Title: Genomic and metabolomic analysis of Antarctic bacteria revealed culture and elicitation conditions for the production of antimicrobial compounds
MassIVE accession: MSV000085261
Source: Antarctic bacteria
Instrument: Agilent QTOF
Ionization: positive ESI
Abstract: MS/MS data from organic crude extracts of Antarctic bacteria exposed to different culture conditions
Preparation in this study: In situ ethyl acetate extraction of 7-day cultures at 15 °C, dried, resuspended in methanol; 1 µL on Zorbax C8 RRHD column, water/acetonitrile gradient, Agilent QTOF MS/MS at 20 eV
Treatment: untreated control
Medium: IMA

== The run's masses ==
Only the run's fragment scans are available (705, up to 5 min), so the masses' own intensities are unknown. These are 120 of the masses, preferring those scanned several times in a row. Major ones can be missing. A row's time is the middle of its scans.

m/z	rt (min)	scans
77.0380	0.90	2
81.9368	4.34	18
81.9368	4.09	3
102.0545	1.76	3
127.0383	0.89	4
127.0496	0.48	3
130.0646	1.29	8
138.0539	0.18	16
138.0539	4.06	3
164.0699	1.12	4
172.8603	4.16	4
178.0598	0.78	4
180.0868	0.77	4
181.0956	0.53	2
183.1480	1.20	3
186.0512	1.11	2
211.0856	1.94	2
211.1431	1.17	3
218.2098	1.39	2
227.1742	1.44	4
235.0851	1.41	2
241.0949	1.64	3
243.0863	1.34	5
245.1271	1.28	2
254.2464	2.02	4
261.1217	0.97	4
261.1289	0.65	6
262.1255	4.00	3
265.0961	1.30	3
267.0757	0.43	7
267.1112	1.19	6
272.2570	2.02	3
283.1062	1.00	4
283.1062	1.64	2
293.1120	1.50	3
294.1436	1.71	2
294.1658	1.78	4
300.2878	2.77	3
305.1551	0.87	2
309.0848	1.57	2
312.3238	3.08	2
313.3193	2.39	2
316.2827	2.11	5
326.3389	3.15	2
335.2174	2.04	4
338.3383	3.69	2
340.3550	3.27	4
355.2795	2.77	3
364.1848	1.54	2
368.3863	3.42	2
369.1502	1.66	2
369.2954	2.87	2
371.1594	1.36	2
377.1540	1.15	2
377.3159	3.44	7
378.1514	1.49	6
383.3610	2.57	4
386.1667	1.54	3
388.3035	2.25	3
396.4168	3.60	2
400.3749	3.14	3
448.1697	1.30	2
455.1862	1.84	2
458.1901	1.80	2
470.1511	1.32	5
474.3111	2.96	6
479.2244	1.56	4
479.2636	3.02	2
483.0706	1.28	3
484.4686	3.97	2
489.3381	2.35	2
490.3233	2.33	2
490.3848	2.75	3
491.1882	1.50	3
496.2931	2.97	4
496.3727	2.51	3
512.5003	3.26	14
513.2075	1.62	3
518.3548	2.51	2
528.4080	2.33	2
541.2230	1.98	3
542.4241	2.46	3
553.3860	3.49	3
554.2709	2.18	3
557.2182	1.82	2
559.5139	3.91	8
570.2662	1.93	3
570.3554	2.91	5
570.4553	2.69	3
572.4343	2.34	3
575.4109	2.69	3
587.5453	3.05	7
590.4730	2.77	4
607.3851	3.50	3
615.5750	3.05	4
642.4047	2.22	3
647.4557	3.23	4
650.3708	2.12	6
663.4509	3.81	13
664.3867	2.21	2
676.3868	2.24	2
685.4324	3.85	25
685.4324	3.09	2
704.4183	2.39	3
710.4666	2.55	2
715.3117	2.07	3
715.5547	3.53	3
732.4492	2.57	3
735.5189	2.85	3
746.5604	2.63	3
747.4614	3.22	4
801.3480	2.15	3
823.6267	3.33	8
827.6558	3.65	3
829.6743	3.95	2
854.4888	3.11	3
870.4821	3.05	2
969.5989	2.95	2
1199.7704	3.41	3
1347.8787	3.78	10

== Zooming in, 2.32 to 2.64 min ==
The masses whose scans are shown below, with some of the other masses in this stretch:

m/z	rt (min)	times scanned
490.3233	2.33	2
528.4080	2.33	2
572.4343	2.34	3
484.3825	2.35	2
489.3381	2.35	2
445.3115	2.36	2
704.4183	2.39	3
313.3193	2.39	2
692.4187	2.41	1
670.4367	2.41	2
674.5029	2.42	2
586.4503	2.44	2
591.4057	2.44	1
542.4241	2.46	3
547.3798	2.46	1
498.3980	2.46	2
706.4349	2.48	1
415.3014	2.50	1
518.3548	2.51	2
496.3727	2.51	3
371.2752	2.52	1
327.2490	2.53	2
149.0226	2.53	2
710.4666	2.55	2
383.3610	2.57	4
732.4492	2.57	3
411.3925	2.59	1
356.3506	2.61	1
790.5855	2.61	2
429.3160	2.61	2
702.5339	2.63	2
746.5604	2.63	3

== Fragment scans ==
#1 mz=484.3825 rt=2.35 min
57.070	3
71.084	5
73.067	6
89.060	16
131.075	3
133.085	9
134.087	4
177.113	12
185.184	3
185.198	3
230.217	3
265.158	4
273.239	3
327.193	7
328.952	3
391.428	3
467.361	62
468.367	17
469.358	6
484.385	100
Ion formula probably C24H54NO8+. A better scan would help confirm this.
Peak assignments:
- 57.070 = C4H9+
- 71.084 = C5H11+
- 89.060 = C4H9O2+
- 133.085 = C6H13O3+
- 177.113 = C8H17O4+
- 467.361 = C24H51O8+
- 484.385 = C24H54NO8+ (precursor)
Possible structures for C24H50O8 [M+NH4]+ (probability):
- CCCCCCCCCCOCCOCCOCCOCCOCCOCCOCCO 30%
- none of these 70%

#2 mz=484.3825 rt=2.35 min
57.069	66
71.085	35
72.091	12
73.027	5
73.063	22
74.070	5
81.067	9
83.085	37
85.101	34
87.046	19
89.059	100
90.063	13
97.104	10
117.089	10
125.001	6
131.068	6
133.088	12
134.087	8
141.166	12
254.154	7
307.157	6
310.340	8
Tentatively CCCCCCCCCCOCCOCCOCCOCCOCCOCCOCCO or a related isomer (C24H50O8, [M+NH4]+). Likely class: Organooxygen compounds.
Peak assignments:
- 57.069 = C4H9+
- 71.085 = C5H11+
- 73.027 = C3H5O2+
- 83.085 = C6H11+
- 85.101 = C6H13+
- 89.059 = C4H9O2+

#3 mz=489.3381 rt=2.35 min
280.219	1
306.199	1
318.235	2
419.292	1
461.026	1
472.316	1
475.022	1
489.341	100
Elutes with scan 2, and the two masses fit one molecule, C24H50O8, as [M+NH4]+ there and [M+Na]+ here. So this ion is probably C24H50NaO8+.

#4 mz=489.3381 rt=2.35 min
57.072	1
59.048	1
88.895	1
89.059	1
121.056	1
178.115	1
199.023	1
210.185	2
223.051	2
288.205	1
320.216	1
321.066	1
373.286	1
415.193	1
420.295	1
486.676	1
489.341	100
Appears at about the same time as scan 2, and together they fit one molecule, C24H50O8, as [M+NH4]+ there and [M+Na]+ here. The ion is then C24H50NaO8+.

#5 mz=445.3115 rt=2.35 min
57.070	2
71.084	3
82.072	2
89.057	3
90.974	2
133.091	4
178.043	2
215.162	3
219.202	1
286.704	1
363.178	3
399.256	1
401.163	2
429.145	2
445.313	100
Ion formula C22H46NaO7+; adduct and structure open. This ion alone may not settle the call.

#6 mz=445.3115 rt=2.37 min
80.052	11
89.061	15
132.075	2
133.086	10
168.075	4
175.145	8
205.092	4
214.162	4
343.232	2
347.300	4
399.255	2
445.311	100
Likely formula C22H46O7 ([M+Na]+, ion C22H46NaO7+). Likely class: Organooxygen compounds. This ion alone may not settle the call.
Peak assignments:
- 89.061 = C4H9O2+
- 133.086 = C6H13O3+
- 445.311 = C22H46NaO7+ (precursor)

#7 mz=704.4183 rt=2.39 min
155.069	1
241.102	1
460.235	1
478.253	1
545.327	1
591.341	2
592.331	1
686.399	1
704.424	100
Ion formula probably C34H59N5NaO9+. This ion alone may not settle the call.

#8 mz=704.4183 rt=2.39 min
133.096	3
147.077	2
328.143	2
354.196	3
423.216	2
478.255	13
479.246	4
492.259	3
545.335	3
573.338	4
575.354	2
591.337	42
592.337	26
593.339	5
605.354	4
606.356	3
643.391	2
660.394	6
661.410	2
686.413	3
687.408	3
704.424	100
Ion formula probably C34H59N5NaO9+. This ion alone may not settle the call.
Peak assignments:
- 661.410 = C33H58N4NaO8+
- 686.413 = C34H57N5NaO8+
- 704.424 = C34H59N5NaO9+ (precursor)

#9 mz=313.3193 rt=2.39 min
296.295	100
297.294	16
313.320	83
Likely formula C19H40N2O ([M+H]+, ion C19H41N2O+).
Peak assignments:
- 296.295 = C19H38NO+
- 313.320 = C19H41N2O+ (precursor)

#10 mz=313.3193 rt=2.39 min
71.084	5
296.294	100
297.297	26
Likely formula C19H40N2O ([M+H]+, ion C19H41N2O+).
Peak assignments:
- 71.084 = C5H11+
- 296.294 = C19H38NO+

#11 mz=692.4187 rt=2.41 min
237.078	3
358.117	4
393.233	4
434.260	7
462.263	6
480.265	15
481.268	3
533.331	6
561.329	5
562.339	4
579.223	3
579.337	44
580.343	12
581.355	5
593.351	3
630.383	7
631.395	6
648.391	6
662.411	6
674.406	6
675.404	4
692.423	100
Likely formula C33H59N5O9 ([M+Na]+, ion C33H59N5NaO9+). A better scan would help confirm this.
Peak assignments:
- 662.411 = C32H57N5NaO8+
- 674.406 = C33H57N5NaO8+
- 692.423 = C33H59N5NaO9+ (precursor)
Possible structures for C33H59N5O9 [M+Na]+ (probability):
- Stephensiolide I, CCCCCCCCCCCC(=O)NC1C(=O)NC(CO)C(=O)NC(CO)C(=O)NC(C(C)C)C(=O)NC(C(C)CC)C(=O)OC1C 34%
- none of these 66%

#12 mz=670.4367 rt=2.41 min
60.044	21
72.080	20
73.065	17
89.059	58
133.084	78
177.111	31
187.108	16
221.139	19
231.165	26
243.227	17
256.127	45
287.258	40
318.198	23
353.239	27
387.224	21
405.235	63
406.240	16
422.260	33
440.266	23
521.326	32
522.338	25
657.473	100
Comes out with scan 11, and the two masses fit one molecule, C33H59N5O9, as [M+Na]+ there and [M+H]+ here. That would make the ion C33H60N5O9+.
Peak assignments:
- 60.044 = C2H6NO+
- 72.080 = C4H10N+
- 73.065 = C4H9O+
- 187.108 = C8H15N2O3+
- 287.258 = C17H35O3+
- 353.239 = C14H33N4O6+
- 387.224 = C17H31N4O6+
Possible structures for C33H59N5O9 [M+H]+ (probability):
- Stephensiolide I, CCCCCCCCCCCC(=O)NC1C(=O)NC(CO)C(=O)NC(CO)C(=O)NC(C(C)C)C(=O)NC(C(C)CC)C(=O)OC1C 25%
- CCCCCCCCC1OC(=O)CN=C(O)C(C(C)O)N=C(O)C(CO)N=C(O)C(C(C)C)N=C(O)C(CC(C)C)N(C)C(=O)C1C 3%
- none of these 72%

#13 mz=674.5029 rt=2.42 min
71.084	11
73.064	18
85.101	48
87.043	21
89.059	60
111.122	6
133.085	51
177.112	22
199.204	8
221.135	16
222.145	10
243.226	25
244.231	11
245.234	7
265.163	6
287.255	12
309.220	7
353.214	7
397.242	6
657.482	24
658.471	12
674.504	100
Ion formula probably C33H72NO12+. Likely class: Organooxygen compounds.
Peak assignments:
- 71.084 = C5H11+
- 73.064 = C4H9O+
- 85.101 = C6H13+
- 87.043 = C4H7O2+
- 89.059 = C4H9O2+
- 133.085 = C6H13O3+
- 177.112 = C8H17O4+
- 199.204 = C13H27O+
- 265.163 = C12H25O6+
- 287.255 = C17H35O3+
- 309.220 = C22H29O+
- 353.214 = C16H33O8+
- 657.482 = C33H69O12+
- 658.471 = C32H68NO12+
- 674.504 = C33H72NO12+ (precursor)

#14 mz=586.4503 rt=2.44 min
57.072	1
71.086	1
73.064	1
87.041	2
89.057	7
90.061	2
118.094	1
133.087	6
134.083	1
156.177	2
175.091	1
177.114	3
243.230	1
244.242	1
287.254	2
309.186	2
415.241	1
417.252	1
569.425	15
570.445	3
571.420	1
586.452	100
Ion formula C29H64NO10+; adduct and structure open. Likely class: Organooxygen compounds. A better scan would help confirm this.
Peak assignments:
- 71.086 = C5H11+
- 73.064 = C4H9O+
- 243.230 = C15H31O2+
- 287.254 = C17H35O3+
- 569.425 = C29H61O10+
- 586.452 = C29H64NO10+ (precursor)

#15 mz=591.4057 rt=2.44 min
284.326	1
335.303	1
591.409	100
Ion formula probably C29H60NaO10+. This ion alone may not settle the call.

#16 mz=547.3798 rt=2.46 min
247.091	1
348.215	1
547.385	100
Ion formula C27H56NaO9+; adduct and structure open. This ion alone may not settle the call.

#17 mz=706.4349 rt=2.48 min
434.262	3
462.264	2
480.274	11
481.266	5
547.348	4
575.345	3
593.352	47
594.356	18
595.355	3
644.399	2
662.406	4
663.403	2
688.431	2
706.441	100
Likely formula C34H61N5O9 ([M+Na]+, ion C34H61N5NaO9+). Likely class: Peptidomimetics.
Possible structures for C34H61N5O9 [M+Na]+ (probability):
- Stephensiolide K, CCCCCCCCCCCC(=O)NC1C(=O)NC(CO)C(=O)NC(CO)C(=O)NC(C(C)CC)C(=O)NC(C(C)CC)C(=O)OC1C 18%
- CCCCCCC1CC(=O)NC(CC(C)C)C(=O)NC(CO)C(=O)NC(C(C)O)C(=O)NC(CC(C)C)C(=O)NC(C(C)CC)C(=O)O1 (in silico) 3%
- none of these 79%

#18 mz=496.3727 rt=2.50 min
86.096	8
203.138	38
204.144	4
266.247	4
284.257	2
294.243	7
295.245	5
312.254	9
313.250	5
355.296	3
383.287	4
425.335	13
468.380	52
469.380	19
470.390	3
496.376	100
Ion formula probably C27H50N3O5+.
Peak assignments:
- 86.096 = C5H12N+
- 203.138 = C9H19N2O3+
- 266.247 = C17H32NO+
- 284.257 = C17H34NO2+
- 294.243 = C18H32NO2+
- 312.254 = C18H34NO3+
- 313.250 = C17H33N2O3+
- 383.287 = C21H39N2O4+
- 425.335 = C24H45N2O4+
- 468.380 = C26H50N3O4+
- 496.376 = C27H50N3O5+ (precursor)

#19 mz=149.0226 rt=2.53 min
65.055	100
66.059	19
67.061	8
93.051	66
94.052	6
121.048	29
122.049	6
Ion formula C8H5O3+; adduct and structure open. A better scan would help confirm this. Some main peaks are unassigned, so the spectrum may be mixed.

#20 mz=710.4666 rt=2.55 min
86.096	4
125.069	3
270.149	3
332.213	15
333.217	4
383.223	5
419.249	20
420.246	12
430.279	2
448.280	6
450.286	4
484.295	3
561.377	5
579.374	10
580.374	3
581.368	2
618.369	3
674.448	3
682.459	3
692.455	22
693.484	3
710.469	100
Neutral losses: H2O to 692.455, 2 H2O to 674.448. By mass alone: 86.096 C5H12N+. Often a marker: 86.096 (leucine or isoleucine immonium); isomers are possible. Formula: undetermined. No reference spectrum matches.

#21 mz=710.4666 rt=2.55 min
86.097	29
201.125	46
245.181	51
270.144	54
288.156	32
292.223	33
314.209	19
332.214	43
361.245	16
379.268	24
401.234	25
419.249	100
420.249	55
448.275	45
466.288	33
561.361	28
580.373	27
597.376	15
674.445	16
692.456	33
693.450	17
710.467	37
C40H59F3N7O+ fits the precursor's mass; [M+H]+ of C40H58F3N7O. Structure not assigned.
Peak assignments:
- 86.097 = C5H12N+
- 245.181 = C13H23F2N2+
- 448.275 = C28H35FN3O+
- 561.361 = C36H47F2N2O+
- 597.376 = C35H48F3N4O+
- 692.456 = C40H57F3N7+
- 693.450 = C40H56F3N6O+
- 710.467 = C40H59F3N7O+ (precursor)

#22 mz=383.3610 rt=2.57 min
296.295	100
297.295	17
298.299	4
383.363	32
Likely N-(3-morpholin-4-ylpropyl)hexadecanamide, CCCCCCCCCCCCCCCC(=O)NCCCN1CCOCC1 or a close isomer (C23H46N2O2, [M+H]+). Likely class: Fatty Acyls.
Peak assignments:
- 296.295 = C19H38NO+
- 383.363 = C23H47N2O2+ (precursor)

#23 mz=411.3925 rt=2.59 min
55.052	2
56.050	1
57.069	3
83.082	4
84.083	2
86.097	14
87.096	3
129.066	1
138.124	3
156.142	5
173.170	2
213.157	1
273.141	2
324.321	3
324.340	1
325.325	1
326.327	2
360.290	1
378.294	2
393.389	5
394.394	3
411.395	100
By mass alone: 86.097 C5H12N+, 57.069 C4H9+, 56.050 C3H6N+. Often a marker: 86.097 (leucine or isoleucine immonium); isomers are possible. Formula: undetermined. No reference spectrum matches.

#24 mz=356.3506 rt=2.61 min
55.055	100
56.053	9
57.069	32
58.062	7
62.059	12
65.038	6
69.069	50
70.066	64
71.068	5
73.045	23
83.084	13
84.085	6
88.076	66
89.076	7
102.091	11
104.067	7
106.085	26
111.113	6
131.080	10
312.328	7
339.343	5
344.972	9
Tentatively n-oleyldiethanolamine, CCCCCCCCC=CCCCCCCCCN(CCO)CCO or a related isomer (C22H45NO2, [M+H]+).
Peak assignments:
- 55.055 = C4H7+
- 57.069 = C4H9+
- 62.059 = C2H8NO+
- 65.038 = C5H5+
- 69.069 = C5H9+
- 70.066 = C4H8N+
- 83.084 = C6H11+
- 88.076 = C4H10NO+
- 102.091 = C5H12NO+
- 106.085 = C4H12NO2+
- 312.328 = C20H42NO+

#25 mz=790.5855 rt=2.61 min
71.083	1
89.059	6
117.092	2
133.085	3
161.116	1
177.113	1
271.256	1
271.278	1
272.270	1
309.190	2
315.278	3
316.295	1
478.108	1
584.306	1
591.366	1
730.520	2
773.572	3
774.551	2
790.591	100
Ion formula probably C39H84NO14+. Likely class: Organooxygen compounds. A better scan would help confirm this.
Peak assignments:
- 89.059 = C4H9O2+
- 117.092 = C6H13O2+
- 133.085 = C6H13O3+
- 161.116 = C8H17O3+
- 309.190 = C14H29O7+
- 774.551 = C38H80NO14+
- 790.591 = C39H84NO14+ (precursor)

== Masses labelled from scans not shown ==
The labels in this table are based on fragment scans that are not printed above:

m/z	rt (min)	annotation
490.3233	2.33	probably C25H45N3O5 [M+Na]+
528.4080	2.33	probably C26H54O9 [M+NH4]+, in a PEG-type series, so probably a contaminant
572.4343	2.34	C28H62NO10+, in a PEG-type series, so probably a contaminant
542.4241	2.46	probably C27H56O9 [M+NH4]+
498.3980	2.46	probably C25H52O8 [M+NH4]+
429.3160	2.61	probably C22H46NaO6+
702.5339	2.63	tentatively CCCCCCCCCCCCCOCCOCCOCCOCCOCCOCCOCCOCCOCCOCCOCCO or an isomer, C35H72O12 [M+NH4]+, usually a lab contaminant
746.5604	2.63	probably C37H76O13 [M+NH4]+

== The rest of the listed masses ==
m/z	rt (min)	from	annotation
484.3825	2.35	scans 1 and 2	tentatively CCCCCCCCCCOCCOCCOCCOCCOCCOCCOCCO or an isomer, C24H50O8 [M+NH4]+, usually a lab contaminant
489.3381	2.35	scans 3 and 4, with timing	probably [M+Na]+ of the molecule that gives 484.3825 (tentatively CCCCCCCCCCOCCOCCOCCOCCOCCOCCOCCO or an isomer), usually a lab contaminant
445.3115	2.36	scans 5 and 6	probably C22H46O7 [M+Na]+
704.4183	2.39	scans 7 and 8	tentatively C34H59N5NaO9+
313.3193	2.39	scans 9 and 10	probably C19H40N2O [M+H]+
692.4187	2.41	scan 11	probably C33H59N5O9 [M+Na]+
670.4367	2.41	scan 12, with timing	probably [M+H]+ of the molecule that gives 692.4187 (C33H59N5O9)
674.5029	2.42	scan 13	tentatively C33H72NO12+
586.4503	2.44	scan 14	probably C29H64NO10+
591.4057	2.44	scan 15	tentatively C29H60NaO10+
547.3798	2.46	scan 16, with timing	probably [M+Na]+ of the molecule that gives 542.4241 (C27H56O9)
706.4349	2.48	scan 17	probably C34H61N5O9 [M+Na]+
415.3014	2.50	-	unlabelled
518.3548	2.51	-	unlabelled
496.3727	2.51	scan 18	tentatively C27H50N3O5+
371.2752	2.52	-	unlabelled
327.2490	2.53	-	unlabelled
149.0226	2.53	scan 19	probably C8H5O3+ (the spectrum may be mixed)
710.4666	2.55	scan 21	probably C40H58F3N7O [M+H]+
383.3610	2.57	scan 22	likely N-(3-morpholin-4-ylpropyl)hexadecanamide or an isomer, C23H46N2O2 [M+H]+
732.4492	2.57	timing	probably [M+Na]+ of the molecule that gives 710.4666 (C40H58F3N7O)
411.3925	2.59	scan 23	unlabelled
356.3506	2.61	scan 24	tentatively n-oleyldiethanolamine or an isomer, C22H45NO2 [M+H]+, usually a lab contaminant
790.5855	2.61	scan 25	tentatively C39H84NO14+

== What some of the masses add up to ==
- At 2.35 min, 2 masses probably come from one molecule, tentatively CCCCCCCCCCOCCOCCOCCOCCOCCOCCOCCO or an isomer (C24H50O8), usually a lab contaminant: 484.3825 [M+NH4]+ and 489.3381 [M+Na]+.
- At 2.41 min, 2 masses probably come from one molecule, C33H59N5O9: 692.4187 [M+Na]+ and 670.4367 [M+H]+.
- At 2.46 min, 2 masses probably come from one molecule, C27H56O9: 542.4241 [M+NH4]+ and 547.3798 [M+Na]+.
- At 2.55 min, 2 masses probably come from one molecule, C40H58F3N7O: 710.4666 [M+H]+ and 732.4492 [M+Na]+.